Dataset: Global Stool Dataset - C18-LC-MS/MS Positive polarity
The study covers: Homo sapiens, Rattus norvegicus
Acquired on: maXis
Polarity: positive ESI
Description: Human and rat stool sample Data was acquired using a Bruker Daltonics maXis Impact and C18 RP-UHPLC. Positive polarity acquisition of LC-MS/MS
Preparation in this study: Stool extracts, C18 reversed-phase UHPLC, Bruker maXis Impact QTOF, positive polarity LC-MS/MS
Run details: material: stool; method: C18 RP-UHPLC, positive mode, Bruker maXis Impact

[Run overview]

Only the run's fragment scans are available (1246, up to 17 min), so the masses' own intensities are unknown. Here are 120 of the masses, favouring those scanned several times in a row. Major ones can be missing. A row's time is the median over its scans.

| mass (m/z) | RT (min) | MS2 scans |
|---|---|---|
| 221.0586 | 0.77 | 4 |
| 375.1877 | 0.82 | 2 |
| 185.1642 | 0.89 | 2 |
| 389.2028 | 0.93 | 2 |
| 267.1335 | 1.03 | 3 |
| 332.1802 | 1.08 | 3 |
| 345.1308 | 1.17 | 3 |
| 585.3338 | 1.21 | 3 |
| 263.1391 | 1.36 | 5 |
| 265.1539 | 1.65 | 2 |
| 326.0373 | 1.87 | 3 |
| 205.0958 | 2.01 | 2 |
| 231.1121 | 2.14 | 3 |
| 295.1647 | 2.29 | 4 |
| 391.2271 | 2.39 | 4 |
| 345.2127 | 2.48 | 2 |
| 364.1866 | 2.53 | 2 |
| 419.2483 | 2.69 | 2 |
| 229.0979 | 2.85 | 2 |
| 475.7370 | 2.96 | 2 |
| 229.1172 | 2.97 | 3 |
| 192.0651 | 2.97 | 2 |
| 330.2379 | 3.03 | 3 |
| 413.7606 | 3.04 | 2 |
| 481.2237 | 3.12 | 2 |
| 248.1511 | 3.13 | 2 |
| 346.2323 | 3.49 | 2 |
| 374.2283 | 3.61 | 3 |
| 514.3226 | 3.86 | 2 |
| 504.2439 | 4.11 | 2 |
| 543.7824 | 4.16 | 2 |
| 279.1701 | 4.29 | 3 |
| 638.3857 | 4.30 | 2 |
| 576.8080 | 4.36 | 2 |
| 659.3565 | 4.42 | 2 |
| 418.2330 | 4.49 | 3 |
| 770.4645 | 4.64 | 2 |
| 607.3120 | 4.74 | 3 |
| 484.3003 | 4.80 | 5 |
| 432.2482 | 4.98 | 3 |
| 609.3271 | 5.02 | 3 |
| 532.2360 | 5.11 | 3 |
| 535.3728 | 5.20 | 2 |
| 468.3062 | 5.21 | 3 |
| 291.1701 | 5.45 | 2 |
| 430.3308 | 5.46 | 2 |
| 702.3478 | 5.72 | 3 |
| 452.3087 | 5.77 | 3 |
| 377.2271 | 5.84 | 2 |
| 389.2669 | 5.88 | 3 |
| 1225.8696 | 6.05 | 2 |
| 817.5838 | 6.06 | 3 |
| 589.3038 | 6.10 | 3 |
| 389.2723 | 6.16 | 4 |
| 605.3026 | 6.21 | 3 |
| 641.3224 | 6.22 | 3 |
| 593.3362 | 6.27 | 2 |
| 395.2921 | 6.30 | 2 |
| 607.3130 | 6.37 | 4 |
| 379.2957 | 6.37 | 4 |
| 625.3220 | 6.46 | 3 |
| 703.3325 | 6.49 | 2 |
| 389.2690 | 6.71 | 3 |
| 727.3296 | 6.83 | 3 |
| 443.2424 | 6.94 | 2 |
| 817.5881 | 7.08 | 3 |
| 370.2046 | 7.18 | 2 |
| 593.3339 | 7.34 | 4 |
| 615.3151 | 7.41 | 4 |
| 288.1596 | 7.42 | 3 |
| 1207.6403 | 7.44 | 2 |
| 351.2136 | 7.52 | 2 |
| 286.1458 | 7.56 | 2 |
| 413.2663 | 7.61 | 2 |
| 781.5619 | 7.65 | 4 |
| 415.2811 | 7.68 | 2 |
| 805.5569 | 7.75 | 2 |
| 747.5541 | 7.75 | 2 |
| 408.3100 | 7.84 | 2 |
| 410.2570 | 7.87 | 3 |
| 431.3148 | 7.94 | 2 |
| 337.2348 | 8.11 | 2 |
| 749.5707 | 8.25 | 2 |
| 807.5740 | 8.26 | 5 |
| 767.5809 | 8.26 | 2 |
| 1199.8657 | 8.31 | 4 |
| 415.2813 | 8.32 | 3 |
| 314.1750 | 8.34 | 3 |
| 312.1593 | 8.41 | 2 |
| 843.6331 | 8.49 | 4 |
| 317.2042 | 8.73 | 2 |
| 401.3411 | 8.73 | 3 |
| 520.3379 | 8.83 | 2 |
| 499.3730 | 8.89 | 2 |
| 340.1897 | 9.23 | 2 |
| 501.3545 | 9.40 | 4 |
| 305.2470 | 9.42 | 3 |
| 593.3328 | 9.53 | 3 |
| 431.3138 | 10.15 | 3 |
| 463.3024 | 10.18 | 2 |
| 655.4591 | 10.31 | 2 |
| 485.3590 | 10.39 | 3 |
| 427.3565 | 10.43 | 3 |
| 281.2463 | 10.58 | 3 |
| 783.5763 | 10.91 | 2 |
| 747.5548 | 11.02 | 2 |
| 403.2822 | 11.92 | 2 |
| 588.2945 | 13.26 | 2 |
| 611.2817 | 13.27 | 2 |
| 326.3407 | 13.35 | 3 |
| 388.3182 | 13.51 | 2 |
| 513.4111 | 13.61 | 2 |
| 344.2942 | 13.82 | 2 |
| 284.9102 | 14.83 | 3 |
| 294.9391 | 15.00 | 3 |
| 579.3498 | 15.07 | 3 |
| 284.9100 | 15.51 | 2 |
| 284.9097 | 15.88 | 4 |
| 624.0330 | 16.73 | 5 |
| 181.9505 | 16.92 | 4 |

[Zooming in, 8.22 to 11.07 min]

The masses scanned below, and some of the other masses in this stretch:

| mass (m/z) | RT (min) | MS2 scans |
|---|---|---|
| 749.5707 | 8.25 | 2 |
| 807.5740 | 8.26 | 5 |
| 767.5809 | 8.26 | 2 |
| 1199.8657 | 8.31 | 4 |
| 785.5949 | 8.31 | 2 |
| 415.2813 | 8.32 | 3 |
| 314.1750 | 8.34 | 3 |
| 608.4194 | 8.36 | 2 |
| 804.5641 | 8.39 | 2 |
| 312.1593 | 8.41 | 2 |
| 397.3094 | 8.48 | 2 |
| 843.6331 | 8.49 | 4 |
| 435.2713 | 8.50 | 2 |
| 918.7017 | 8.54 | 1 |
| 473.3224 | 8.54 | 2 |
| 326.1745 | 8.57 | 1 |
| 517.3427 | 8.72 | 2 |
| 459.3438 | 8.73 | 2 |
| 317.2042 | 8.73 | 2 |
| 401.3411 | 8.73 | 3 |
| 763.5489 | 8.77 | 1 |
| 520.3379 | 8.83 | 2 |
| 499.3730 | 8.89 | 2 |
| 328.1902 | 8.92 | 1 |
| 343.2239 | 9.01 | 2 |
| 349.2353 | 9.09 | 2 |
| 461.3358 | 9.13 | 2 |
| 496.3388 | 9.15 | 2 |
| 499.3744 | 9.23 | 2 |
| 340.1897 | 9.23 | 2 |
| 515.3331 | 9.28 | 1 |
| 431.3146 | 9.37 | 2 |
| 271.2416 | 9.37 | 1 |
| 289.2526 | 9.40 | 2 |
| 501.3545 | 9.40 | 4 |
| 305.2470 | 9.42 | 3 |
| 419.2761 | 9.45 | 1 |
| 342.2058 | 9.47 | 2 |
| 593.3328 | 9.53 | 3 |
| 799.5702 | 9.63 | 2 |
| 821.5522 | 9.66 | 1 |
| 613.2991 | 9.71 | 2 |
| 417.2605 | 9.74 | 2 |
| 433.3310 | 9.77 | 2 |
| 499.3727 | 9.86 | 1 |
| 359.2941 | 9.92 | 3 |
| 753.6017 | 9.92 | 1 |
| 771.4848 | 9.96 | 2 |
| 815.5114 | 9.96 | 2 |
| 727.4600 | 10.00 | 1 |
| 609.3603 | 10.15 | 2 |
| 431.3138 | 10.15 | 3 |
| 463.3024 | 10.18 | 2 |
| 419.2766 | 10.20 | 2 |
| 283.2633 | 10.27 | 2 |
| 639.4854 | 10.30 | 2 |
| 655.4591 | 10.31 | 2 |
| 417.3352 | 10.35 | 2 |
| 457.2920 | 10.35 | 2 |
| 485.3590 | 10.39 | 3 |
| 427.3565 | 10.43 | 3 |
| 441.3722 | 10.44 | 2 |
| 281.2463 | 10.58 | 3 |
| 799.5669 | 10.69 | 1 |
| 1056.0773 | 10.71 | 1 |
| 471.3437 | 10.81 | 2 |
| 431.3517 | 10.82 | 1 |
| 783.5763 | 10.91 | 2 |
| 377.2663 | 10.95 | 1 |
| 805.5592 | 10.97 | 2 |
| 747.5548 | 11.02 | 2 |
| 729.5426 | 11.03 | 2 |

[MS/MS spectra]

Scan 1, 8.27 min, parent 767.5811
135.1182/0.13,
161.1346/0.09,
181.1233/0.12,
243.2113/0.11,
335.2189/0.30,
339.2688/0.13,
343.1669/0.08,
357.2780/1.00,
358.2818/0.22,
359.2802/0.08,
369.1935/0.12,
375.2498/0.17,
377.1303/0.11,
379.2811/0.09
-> [M+H]+ of C48H78O7; a weak lead is CC(CCC(=O)OC1CCC2(C)C(C1)CC(O)C1C2CCC2(C)C(C(C)CCC(=O)O)CCC12)C1CCC2C3C(O)CC4CC(O)CCC4(C)C3CCC12C or something close to it.
Chance of each structure for C48H78O7 [M+H]+:
- CC(CCC(=O)OC1CCC2(C)C(C1)CC(O)C1C2CCC2(C)C(C(C)CCC(=O)O)CCC12)C1CCC2C3C(O)CC4CC(O)CCC4(C)C3CCC12C: 0.10
- CC(CCC(=O)OC1CCC2(C)C(C1)CC(O)C1C2CCC2(C)C(C(C)CCC(=O)O)CCC12)C1CCC2C3CC(O)C4CC(O)CCC4(C)C3CCC12C: 0.09
- not listed: 0.81
Peaks:
- 181.1233: C11H17O2+
- 243.2113: C18H27+
- 335.2189: C20H31O4+
- 339.2688: C24H35O+
- 343.1669: C24H23O2+
- 357.2780: C24H37O2+
- 375.2498: C23H35O4+
- 379.2811: C23H39O4+

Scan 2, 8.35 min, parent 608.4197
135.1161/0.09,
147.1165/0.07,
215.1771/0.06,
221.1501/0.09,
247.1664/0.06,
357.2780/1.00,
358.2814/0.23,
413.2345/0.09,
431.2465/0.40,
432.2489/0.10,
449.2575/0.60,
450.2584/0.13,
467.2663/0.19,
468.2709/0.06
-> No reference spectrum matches. No formula scored well. Low-mass fragments fit 147.1165 C11H15+, 135.1161 C10H15+.

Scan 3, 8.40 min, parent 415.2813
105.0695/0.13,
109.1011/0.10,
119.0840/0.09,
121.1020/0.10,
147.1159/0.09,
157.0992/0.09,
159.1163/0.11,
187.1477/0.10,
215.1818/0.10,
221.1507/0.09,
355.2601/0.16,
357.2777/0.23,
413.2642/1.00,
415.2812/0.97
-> Composition C24H40NaO4+; not identified further.

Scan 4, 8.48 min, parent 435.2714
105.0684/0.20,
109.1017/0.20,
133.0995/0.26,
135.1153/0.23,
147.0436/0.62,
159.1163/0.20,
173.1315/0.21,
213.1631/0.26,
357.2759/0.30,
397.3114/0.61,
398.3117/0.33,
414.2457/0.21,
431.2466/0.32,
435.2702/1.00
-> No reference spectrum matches. No formula scored well. Low-mass fragments fit 159.1163 C12H15+, 109.1017 C8H13+.

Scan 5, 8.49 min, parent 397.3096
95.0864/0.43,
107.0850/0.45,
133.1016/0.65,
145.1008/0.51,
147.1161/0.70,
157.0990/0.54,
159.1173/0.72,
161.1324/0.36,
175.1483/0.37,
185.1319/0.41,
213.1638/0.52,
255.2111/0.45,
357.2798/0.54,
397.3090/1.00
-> C27H41O2+; most likely C27H44O4 as [M+H-2H2O]+. No structure assigned. Likely class: Steroids and steroid derivatives.
Peaks:
- 95.0864: C7H11+
- 107.0850: C8H11+
- 133.1016: C10H13+
- 145.1008: C11H13+
- 147.1161: C11H15+
- 159.1173: C12H15+
- 161.1324: C12H17+
- 175.1483: C13H19+
- 185.1319: C14H17+
- 213.1638: C16H21+ loss of C11H20O2
- 255.2111: C19H27+ loss of C8H14O2
- 357.2798: C24H37O2+ loss of C3H4
- 397.3090: C27H41O2+ precursor

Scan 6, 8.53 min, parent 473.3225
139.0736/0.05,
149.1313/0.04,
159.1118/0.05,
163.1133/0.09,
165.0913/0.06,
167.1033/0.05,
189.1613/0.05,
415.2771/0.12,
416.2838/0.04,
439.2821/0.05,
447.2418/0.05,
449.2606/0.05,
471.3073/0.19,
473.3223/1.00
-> Tentative composition C27H46NaO5+. Another ion of the same compound would help confirm this.

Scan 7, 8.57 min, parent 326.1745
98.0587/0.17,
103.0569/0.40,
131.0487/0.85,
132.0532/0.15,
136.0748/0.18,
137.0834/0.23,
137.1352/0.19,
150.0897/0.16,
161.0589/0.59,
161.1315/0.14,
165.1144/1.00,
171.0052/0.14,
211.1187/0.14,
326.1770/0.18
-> C20H24NO3+; most likely C20H23NO3 as [M+H]+. No structure assigned.
Peaks:
- 98.0587: C5H8NO+
- 131.0487: C9H7O+ loss of C11H17NO2
- 136.0748: C8H10NO+ loss of C12H14O2
- 137.0834: C8H11NO+•
- 150.0897: C9H12NO+ loss of C11H12O2
- 161.0589: C10H9O2+ loss of C10H15NO
- 161.1315: C12H17+ loss of C8H7NO3
- 165.1144: C10H15NO+•
- 211.1187: C11H17NO3+•
- 326.1770: C20H24NO3+ precursor

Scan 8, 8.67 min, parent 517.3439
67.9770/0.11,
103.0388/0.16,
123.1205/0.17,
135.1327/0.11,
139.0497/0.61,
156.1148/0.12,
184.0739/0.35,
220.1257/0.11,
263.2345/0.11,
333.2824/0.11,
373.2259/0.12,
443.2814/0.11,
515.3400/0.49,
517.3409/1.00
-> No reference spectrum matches. No formula scored well. Low-mass fragments fit 103.0388 C4H7O3+.

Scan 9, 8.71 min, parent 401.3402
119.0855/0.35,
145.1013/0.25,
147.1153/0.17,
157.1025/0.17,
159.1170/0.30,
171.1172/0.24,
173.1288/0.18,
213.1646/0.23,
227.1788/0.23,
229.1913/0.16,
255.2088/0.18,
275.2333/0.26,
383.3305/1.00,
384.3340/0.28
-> Likely 5beta-cholestane-3alpha,7alpha,12alpha,26-tetrol, CC(CO)CCCC(C)C1CCC2C3C(O)CC4CC(O)CCC4(C)C3CC(O)C12C or a close isomer (C27H48O4, [M+H-2H2O]+). Likely class: Steroids and steroid derivatives.
Chance of each structure for C27H48O4 [M+H-2H2O]+:
- 5beta-cholestane-3alpha,7alpha,12alpha,26-tetrol, CC(CO)CCCC(C)C1CCC2C3C(O)CC4CC(O)CCC4(C)C3CC(O)C12C: 0.10
- not listed: 0.90
Peaks:
- 119.0855: C9H11+
- 145.1013: C11H13+
- 147.1153: C11H15+
- 159.1170: C12H15+
- 171.1172: C13H15+
- 213.1646: C16H21+ loss of C11H24O2
- 227.1788: C17H23+ loss of C10H22O2
- 255.2088: C19H27+ loss of C8H18O2
- 383.3305: C27H43O+ loss of H2O

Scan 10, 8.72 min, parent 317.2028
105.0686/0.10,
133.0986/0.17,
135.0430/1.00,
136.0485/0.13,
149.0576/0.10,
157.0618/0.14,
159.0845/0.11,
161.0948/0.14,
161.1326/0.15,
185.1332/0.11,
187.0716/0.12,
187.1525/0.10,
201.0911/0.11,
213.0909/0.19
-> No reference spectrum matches. No formula scored well. Low-mass fragments fit 161.1326 C12H17+.

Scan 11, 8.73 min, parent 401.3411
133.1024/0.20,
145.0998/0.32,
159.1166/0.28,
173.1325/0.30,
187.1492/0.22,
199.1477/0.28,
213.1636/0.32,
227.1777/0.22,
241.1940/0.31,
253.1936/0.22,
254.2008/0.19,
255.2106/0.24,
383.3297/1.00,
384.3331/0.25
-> Composition C27H45O2+; not identified further. Likely class: Steroids and steroid derivatives.
Peaks:
- 145.0998: C11H13+
- 159.1166: C12H15+
- 173.1325: C13H17+
- 187.1492: C14H19+
- 199.1477: C15H19+
- 213.1636: C16H21+ loss of C11H24O2
- 227.1777: C17H23+ loss of C10H22O2
- 241.1940: C18H25+ loss of C9H20O2
- 254.2008: C19H26+•
- 255.2106: C19H27+ loss of C8H18O2
- 383.3297: C27H43O+ loss of H2O

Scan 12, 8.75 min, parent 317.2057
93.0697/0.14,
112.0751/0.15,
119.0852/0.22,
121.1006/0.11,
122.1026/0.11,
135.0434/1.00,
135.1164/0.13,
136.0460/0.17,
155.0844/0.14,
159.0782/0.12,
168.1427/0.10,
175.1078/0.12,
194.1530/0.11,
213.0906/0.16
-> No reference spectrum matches. No formula scored well. Low-mass fragments fit 135.1164 C10H15+, 121.1006 C9H13+, 119.0852 C9H11+, 93.0697 C7H9+.

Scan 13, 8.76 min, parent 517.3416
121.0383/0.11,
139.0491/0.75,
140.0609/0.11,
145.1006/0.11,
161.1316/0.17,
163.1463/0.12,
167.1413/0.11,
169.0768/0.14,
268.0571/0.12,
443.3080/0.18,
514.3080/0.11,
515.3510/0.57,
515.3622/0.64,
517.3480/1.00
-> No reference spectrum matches. No formula scored well. Low-mass fragments fit 145.1006 C11H13+.

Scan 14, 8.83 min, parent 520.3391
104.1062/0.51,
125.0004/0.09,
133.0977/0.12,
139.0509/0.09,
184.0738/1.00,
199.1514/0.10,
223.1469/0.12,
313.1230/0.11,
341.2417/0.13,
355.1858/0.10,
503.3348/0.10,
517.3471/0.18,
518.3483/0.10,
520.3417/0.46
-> lysophosphatidylcholine; LPC 18:2; C26H50NO7P; [M+H]+.
Peaks:
- 104.1062: C5H14NO+
- 125.0004: C2H6O4P+
- 139.0509: C4H12O3P+
- 341.2417: C16H38O5P+ loss of C10H13NO2
- 355.1858: C15H32O7P+ loss of C11H19N
- 520.3417: C26H51NO7P+ precursor

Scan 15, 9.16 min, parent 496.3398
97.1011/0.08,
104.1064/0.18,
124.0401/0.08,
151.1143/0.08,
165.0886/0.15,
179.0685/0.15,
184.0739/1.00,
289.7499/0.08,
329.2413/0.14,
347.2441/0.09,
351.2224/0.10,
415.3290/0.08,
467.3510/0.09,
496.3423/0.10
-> Level 3: LPC 16:0 | C24H50NO7P | [M+H]+.
Peaks:
- 97.1011: C7H13+
- 104.1064: C5H14NO+
- 124.0401: C6H6NO2+
- 179.0685: C10H11O3+
- 496.3423: C24H51NO7P+ precursor

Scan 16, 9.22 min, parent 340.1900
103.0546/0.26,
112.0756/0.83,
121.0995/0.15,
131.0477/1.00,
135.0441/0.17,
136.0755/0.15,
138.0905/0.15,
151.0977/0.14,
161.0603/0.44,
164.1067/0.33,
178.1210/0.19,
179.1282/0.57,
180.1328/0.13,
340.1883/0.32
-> Composition C21H26NO3+; not identified further.
Peaks:
- 103.0546: C8H7+
- 112.0756: C6H10NO+
- 131.0477: C9H7O+
- 135.0441: C8H7O2+
- 136.0755: C8H10NO+
- 138.0905: C8H12NO+
- 151.0977: C9H13NO+•
- 161.0603: C10H9O2+ loss of C11H17NO
- 164.1067: C10H14NO+ loss of C11H12O2
- 178.1210: C11H16NO+ loss of C10H10O2
- 340.1883: C21H26NO3+ precursor

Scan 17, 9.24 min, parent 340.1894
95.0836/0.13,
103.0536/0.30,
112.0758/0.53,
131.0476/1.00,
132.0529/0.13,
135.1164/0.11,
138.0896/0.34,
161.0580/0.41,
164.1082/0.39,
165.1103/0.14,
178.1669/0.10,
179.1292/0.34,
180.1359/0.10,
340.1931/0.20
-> Tentative composition C21H26NO3+. A better scan would help confirm this.
Peaks:
- 103.0536: C8H7+
- 112.0758: C6H10NO+
- 131.0476: C9H7O+
- 135.1164: C10H15+
- 179.1292: C11H17NO+•
- 340.1931: C21H26NO3+ precursor

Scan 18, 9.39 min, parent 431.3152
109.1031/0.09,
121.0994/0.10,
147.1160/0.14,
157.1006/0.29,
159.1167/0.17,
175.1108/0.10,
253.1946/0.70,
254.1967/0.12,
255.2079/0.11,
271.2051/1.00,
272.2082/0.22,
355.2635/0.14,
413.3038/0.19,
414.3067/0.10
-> C27H43O4+; most likely C27H42O4 as [M+H]+. No structure assigned.
Peaks:
- 147.1160: C11H15+
- 157.1006: C12H13+
- 159.1167: C12H15+
- 175.1108: C12H15O+
- 253.1946: C19H25+ loss of C8H18O4
- 271.2051: C19H27O+ loss of C8H16O3
- 355.2635: C24H35O2+ loss of C3H8O2
- 413.3038: C27H41O3+ loss of H2O

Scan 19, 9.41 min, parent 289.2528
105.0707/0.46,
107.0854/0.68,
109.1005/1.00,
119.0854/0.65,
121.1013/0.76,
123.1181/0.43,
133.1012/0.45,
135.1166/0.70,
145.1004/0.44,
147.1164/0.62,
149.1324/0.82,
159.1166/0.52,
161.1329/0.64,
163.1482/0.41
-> Composition C20H33O+; not identified further.
Peaks:
- 105.0707: C8H9+ loss of C12H24O
- 107.0854: C8H11+ loss of C12H22O
- 109.1005: C8H13+ loss of C12H20O
- 119.0854: C9H11+ loss of C11H22O
- 121.1013: C9H13+ loss of C11H20O
- 133.1012: C10H13+ loss of C10H20O
- 135.1166: C10H15+ loss of C10H18O
- 145.1004: C11H13+ loss of C9H20O
- 147.1164: C11H15+ loss of C9H18O
- 149.1324: C11H17+ loss of C9H16O
- 159.1166: C12H15+ loss of C8H18O
- 161.1329: C12H17+ loss of C8H16O
- 163.1482: C12H19+ loss of C8H14O

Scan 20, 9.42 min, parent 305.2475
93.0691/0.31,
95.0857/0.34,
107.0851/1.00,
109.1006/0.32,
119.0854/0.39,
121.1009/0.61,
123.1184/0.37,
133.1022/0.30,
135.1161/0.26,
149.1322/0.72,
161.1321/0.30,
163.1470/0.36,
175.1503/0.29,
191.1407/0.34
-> Composition C20H33O2+; not identified further.
Peaks:
- 93.0691: C7H9+
- 95.0857: C7H11+
- 107.0851: C8H11+ loss of C12H22O2
- 109.1006: C8H13+ loss of C12H20O2
- 119.0854: C9H11+ loss of C11H22O2
- 121.1009: C9H13+ loss of C11H20O2
- 135.1161: C10H15+ loss of C10H18O2
- 149.1322: C11H17+ loss of C9H16O2
- 161.1321: C12H17+ loss of C8H16O2
- 163.1470: C12H19+ loss of C8H14O2

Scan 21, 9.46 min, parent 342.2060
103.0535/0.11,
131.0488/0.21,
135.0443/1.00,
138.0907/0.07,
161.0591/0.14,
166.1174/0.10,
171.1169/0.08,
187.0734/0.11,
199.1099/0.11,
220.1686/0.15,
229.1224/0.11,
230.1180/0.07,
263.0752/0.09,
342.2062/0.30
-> Composition C21H28NO3+; not identified further. Likely class: Benzodioxoles.
Peaks:
- 103.0535: C8H7+
- 131.0488: C9H7O+
- 135.0443: C8H7O2+
- 138.0907: C8H12NO+
- 161.0591: C10H9O2+ loss of C11H19NO
- 171.1169: C13H15+ loss of C8H13NO3
- 199.1099: C14H15O+ loss of C7H13NO2
- 220.1686: C14H22NO+ loss of C7H6O2
- 229.1224: C15H17O2+ loss of C6H11NO
- 230.1180: C14H16NO2+ loss of C7H12O
- 342.2062: C21H28NO3+ precursor

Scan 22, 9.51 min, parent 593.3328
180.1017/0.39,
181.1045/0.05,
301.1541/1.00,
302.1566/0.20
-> Composition C33H45N4O6+; not identified further.
Peaks:
- 180.1017: C10H14NO2+
- 301.1541: C17H21N2O3+

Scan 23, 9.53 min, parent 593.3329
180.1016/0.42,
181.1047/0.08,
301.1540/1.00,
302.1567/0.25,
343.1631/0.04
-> C33H45N4O6+; most likely C33H44N4O6 as [M+H]+. No structure assigned. Likely class: Tetrapyrroles and derivatives.
Chance of each structure for C33H44N4O6 [M+H]+:
- Urobilinogen, CCC1=C(C)C(Cc2[nH]c(Cc3[nH]c(CC4NC(=O)C(C)=C4CC)c(C)c3CCC(=O)O)c(CCC(=O)O)c2C)NC1=O: 0.45
- not listed: 0.55
Peaks:
- 180.1016: C10H14NO2+
- 301.1540: C17H21N2O3+
- 343.1631: C19H23N2O4+

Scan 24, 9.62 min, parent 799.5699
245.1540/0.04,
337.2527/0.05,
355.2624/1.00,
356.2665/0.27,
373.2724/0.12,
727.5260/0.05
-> [M+H]+ of C48H78O9; a weak lead is CC(CCC(=O)OC1CCC2(C)C(C1)CC(O)C1C2CC(O)C2(C)C(C(C)CCC(=O)O)CCC12)C1CCC2C3C(O)CC4CC(O)CCC4(C)C3CC(O)C12C or something close to it.
Chance of each structure for C48H78O9 [M+H]+:
- CC(CCC(=O)OC1CCC2(C)C(C1)CC(O)C1C2CC(O)C2(C)C(C(C)CCC(=O)O)CCC12)C1CCC2C3C(O)CC4CC(O)CCC4(C)C3CC(O)C12C: 0.22
- CC(CCC(=O)OC(=O)CCC(C)C1CCC2C3C(O)CC4CC(O)CCC4(C)C3CC(O)C12C)C1CCC2C3C(O)CC4CC(O)CCC4(C)C3CC(O)C12C: 0.22
- not listed: 0.56
Peaks:
- 245.1540: C16H21O2+
- 337.2527: C24H33O+
- 355.2624: C24H35O2+
- 373.2724: C24H37O3+
- 727.5260: C48H71O5+

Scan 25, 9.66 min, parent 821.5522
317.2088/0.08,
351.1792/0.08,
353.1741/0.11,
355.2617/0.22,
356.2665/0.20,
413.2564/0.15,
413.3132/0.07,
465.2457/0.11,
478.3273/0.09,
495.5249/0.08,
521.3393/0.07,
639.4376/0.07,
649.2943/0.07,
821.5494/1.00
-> Appears at about the same time as scan 24, and together they fit one molecule, C48H78O9, as [M+H]+ there and [M+Na]+ here. [M+Na]+ of C48H78O9; a weak lead is CC(CCC(=O)OC1CCC2(C)C(C1)CC(O)C1C2CC(O)C2(C)C(C(C)CCC(=O)O)CCC12)C1CCC2C3C(O)CC4CC(O)CCC4(C)C3CC(O)C12C or something close to it. Another ion of the same compound would help confirm this.
Peaks:
- 356.2665: C22H37NaO2+•
- 639.4376: C34H64NaO9+ loss of C14H14
- 821.5494: C48H78NaO9+ precursor

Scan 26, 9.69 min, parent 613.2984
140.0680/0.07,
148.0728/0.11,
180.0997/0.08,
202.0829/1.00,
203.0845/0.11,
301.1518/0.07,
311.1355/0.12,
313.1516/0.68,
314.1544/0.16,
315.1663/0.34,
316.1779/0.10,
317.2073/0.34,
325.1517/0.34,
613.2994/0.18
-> Tentative composition C33H42N4NaO6+. A better scan would help confirm this.
Peaks:
- 140.0680: C5H11NNaO2+
- 148.0728: C7H11NNaO+
- 180.0997: C8H15NNaO2+
- 613.2994: C33H42N4NaO6+ precursor

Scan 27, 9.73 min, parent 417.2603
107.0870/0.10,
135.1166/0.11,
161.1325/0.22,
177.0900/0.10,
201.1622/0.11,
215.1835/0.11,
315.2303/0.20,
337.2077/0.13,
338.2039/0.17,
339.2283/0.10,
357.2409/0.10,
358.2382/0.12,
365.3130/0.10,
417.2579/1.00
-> Tentative composition C23H38NaO5+. This spectrum alone may not be enough to confirm it.

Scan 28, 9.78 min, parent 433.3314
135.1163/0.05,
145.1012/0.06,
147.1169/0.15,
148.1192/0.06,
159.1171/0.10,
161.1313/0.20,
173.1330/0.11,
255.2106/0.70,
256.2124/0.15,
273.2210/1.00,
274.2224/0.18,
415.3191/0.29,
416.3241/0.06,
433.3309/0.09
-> Composition C27H45O4+; not identified further.
Peaks:
- 135.1163: C10H15+
- 145.1012: C11H13+
- 147.1169: C11H15+
- 159.1171: C12H15+
- 161.1313: C12H17+
- 173.1330: C13H17+
- 255.2106: C19H27+ loss of C8H18O4
- 273.2210: C19H29O+ loss of C8H16O3
- 415.3191: C27H43O3+ loss of H2O
- 433.3309: C27H45O4+ precursor

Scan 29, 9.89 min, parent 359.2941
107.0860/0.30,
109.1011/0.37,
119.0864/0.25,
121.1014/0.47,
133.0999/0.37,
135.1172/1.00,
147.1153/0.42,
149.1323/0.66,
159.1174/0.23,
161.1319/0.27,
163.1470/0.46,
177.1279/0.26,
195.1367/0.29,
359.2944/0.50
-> Composition C24H39O2+; not identified further. Likely class: Steroids and steroid derivatives.
Peaks:
- 107.0860: C8H11+
- 109.1011: C8H13+
- 119.0864: C9H11+
- 121.1014: C9H13+
- 133.0999: C10H13+
- 135.1172: C10H15+
- 147.1153: C11H15+
- 149.1323: C11H17+
- 159.1174: C12H15+
- 161.1319: C12H17+ loss of C12H22O2
- 163.1470: C12H19+ loss of C12H20O2
- 177.1279: C12H17O+ loss of C12H22O
- 195.1367: C12H19O2+ loss of C12H20
- 359.2944: C24H39O2+ precursor

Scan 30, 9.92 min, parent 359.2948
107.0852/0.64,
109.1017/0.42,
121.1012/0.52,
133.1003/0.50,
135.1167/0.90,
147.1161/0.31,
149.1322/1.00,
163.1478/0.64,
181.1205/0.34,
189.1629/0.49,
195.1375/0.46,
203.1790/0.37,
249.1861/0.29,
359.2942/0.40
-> Composition C24H39O2+; not identified further. Likely class: Steroids and steroid derivatives.
Peaks:
- 107.0852: C8H11+
- 109.1017: C8H13+
- 121.1012: C9H13+
- 133.1003: C10H13+
- 135.1167: C10H15+
- 147.1161: C11H15+
- 149.1322: C11H17+
- 163.1478: C12H19+ loss of C12H20O2
- 181.1205: C11H17O2+ loss of C13H22
- 189.1629: C14H21+ loss of C10H18O2
- 195.1375: C12H19O2+ loss of C12H20
- 203.1790: C15H23+ loss of C9H16O2
- 249.1861: C16H25O2+ loss of C8H14
- 359.2942: C24H39O2+ precursor

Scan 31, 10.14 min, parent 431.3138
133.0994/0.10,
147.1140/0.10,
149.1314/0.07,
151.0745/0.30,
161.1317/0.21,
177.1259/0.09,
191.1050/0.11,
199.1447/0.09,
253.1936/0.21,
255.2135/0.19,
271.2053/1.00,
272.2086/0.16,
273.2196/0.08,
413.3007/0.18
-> Composition C27H43O4+; not identified further.
Peaks:
- 149.1314: C11H17+
- 151.0745: C9H11O2+
- 161.1317: C12H17+
- 177.1259: C12H17O+
- 191.1050: C12H15O2+
- 253.1936: C19H25+ loss of C8H18O4
- 271.2053: C19H27O+ loss of C8H16O3
- 273.2196: C19H29O+ loss of C8H14O3

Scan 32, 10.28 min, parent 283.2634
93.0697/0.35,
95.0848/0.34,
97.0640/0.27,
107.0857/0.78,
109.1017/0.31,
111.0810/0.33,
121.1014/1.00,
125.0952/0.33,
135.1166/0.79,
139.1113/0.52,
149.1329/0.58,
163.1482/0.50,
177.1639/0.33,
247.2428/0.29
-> C18H35O2+; most likely C18H34O2 as [M+H]+. No structure assigned.
Peaks:
- 93.0697: C7H9+
- 95.0848: C7H11+ loss of C11H24O2
- 97.0640: C6H9O+ loss of C12H26O
- 107.0857: C8H11+
- 109.1017: C8H13+ loss of C10H22O2
- 111.0810: C7H11O+ loss of C11H24O
- 121.1014: C9H13+
- 125.0952: C8H13O+ loss of C10H22O
- 135.1166: C10H15+
- 139.1113: C9H15O+ loss of C9H20O
- 149.1329: C11H17+
- 247.2428: C18H31+ loss of 2 H2O

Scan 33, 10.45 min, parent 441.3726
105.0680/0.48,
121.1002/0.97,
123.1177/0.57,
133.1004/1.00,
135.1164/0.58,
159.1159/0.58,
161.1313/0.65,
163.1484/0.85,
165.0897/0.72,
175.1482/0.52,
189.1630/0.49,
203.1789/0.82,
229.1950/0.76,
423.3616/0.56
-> Tentative: Soyaspongenol C (C30H48O2, [M+H]+), CC1(C)C=CC2(C)CCC3(C)C(=CCC4C5(C)CCC(O)C(C)(CO)C5CCC43C)C2C1, or a close isomer. Class: Lipids and lipid-like molecules > Prenol lipids.
Peaks:
- 121.1002: C9H13+
- 123.1177: C9H15+
- 133.1004: C10H13+
- 135.1164: C10H15+
- 159.1159: C12H15+
- 161.1313: C12H17+
- 163.1484: C12H19+
- 175.1482: C13H19+
- 189.1630: C14H21+
- 203.1789: C15H23+
- 229.1950: C17H25+
- 423.3616: C30H47O+ loss of H2O

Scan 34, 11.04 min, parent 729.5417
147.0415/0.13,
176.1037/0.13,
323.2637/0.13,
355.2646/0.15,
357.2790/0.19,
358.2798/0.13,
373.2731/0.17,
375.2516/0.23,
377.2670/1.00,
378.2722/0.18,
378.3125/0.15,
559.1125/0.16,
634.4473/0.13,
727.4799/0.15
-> Tentative composition C48H73O5+. Another ion of the same compound would help confirm this. Much of the strong signal is not assigned to this ion.

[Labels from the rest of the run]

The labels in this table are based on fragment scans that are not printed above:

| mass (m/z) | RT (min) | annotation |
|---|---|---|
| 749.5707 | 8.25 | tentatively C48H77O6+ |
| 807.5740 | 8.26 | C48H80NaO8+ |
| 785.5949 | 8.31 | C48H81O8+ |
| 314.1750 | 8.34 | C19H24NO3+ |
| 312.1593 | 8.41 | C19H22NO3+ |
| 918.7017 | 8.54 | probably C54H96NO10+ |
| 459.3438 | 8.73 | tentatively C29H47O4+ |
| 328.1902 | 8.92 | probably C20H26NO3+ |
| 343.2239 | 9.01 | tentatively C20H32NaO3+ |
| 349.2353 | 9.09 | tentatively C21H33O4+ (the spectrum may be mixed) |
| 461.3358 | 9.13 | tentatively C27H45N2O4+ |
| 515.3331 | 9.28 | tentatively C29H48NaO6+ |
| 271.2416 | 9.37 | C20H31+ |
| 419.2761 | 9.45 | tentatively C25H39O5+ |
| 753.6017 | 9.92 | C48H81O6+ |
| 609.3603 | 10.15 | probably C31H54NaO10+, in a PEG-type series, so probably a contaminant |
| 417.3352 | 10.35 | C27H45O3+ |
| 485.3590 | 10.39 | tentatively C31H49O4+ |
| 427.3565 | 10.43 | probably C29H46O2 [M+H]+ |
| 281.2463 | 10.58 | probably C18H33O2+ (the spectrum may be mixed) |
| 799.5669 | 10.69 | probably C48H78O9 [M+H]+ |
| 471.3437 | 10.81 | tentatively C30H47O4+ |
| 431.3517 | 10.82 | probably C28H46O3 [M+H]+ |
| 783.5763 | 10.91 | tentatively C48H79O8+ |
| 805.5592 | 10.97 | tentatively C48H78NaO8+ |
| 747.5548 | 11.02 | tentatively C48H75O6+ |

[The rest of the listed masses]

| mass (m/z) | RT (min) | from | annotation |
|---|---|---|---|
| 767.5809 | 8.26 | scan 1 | tentatively CC(CCC(=O)OC1CCC2(C)C(C1)CC(O)C1C2CCC2(C)C(C(C)CCC(=O)O)CCC12)C1CCC2C3C(O)CC4CC(O)CCC4(C)C3CCC12C or an isomer, C48H78O7 [M+H]+ |
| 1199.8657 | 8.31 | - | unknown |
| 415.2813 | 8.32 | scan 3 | probably C24H40NaO4+ |
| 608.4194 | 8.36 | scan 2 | unknown |
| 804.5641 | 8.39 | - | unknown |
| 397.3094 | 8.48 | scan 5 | probably C27H44O4 [M+H-2H2O]+ |
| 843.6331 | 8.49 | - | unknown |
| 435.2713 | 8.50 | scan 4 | unknown |
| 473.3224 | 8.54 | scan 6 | tentatively C27H46NaO5+ |
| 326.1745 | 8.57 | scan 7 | probably C20H23NO3 [M+H]+ |
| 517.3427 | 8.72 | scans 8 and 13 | unknown |
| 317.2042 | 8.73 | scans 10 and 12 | unknown |
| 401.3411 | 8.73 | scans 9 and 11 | likely 5beta-cholestane-3alpha,7alpha,12alpha,26-tetrol or an isomer, C27H48O4 [M+H-2H2O]+ |
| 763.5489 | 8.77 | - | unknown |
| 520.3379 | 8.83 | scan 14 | LPC 18:2, C26H50NO7P [M+H]+ |
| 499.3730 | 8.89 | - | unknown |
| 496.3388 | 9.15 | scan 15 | LPC 16:0, C24H50NO7P [M+H]+ |
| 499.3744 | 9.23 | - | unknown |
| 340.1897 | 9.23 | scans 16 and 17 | C21H26NO3+ |
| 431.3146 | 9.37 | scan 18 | probably C27H42O4 [M+H]+ |
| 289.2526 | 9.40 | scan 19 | C20H33O+ |
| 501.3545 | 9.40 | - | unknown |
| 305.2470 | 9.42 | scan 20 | C20H33O2+ |
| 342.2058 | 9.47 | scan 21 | C21H28NO3+ |
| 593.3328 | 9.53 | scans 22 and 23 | probably C33H44N4O6 [M+H]+ |
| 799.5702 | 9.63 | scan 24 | tentatively CC(CCC(=O)OC1CCC2(C)C(C1)CC(O)C1C2CC(O)C2(C)C(C(C)CCC(=O)O)CCC12)C1CCC2C3C(O)CC4CC(O)CCC4(C)C3CC(O)C12C or an isomer, C48H78O9 [M+H]+ |
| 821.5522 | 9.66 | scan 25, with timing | probably [M+Na]+ of the molecule that gives 799.5702 (C48H78O9) |
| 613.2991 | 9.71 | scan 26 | tentatively C33H42N4NaO6+ |
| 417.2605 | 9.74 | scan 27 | tentatively C23H38NaO5+ |
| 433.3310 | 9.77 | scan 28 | C27H45O4+ |
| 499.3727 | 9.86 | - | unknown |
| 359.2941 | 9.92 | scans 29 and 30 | C24H39O2+ |
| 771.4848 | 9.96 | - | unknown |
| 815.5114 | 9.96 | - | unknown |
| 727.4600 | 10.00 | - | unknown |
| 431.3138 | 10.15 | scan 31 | C27H43O4+ |
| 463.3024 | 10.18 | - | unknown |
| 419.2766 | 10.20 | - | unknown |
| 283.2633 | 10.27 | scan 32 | probably C18H34O2 [M+H]+ |
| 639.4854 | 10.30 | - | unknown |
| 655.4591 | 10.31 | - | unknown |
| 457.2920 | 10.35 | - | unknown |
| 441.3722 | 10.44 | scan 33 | tentatively Soyaspongenol C or an isomer, C30H48O2 [M+H]+ |
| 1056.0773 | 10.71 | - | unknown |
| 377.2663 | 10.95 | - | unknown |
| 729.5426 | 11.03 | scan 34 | tentatively C48H73O5+ (the spectrum may be mixed) |

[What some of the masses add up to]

- At 9.63 min, 2 masses probably come from one molecule, tentatively CC(CCC(=O)OC1CCC2(C)C(C1)CC(O)C1C2CC(O)C2(C)C(C(C)CCC(=O)O)CCC12)C1CCC2C3C(O)CC4CC(O)CCC4(C)C3CC(O)C12C or an isomer (C48H78O9): 799.5702 [M+H]+ and 821.5522 [M+Na]+.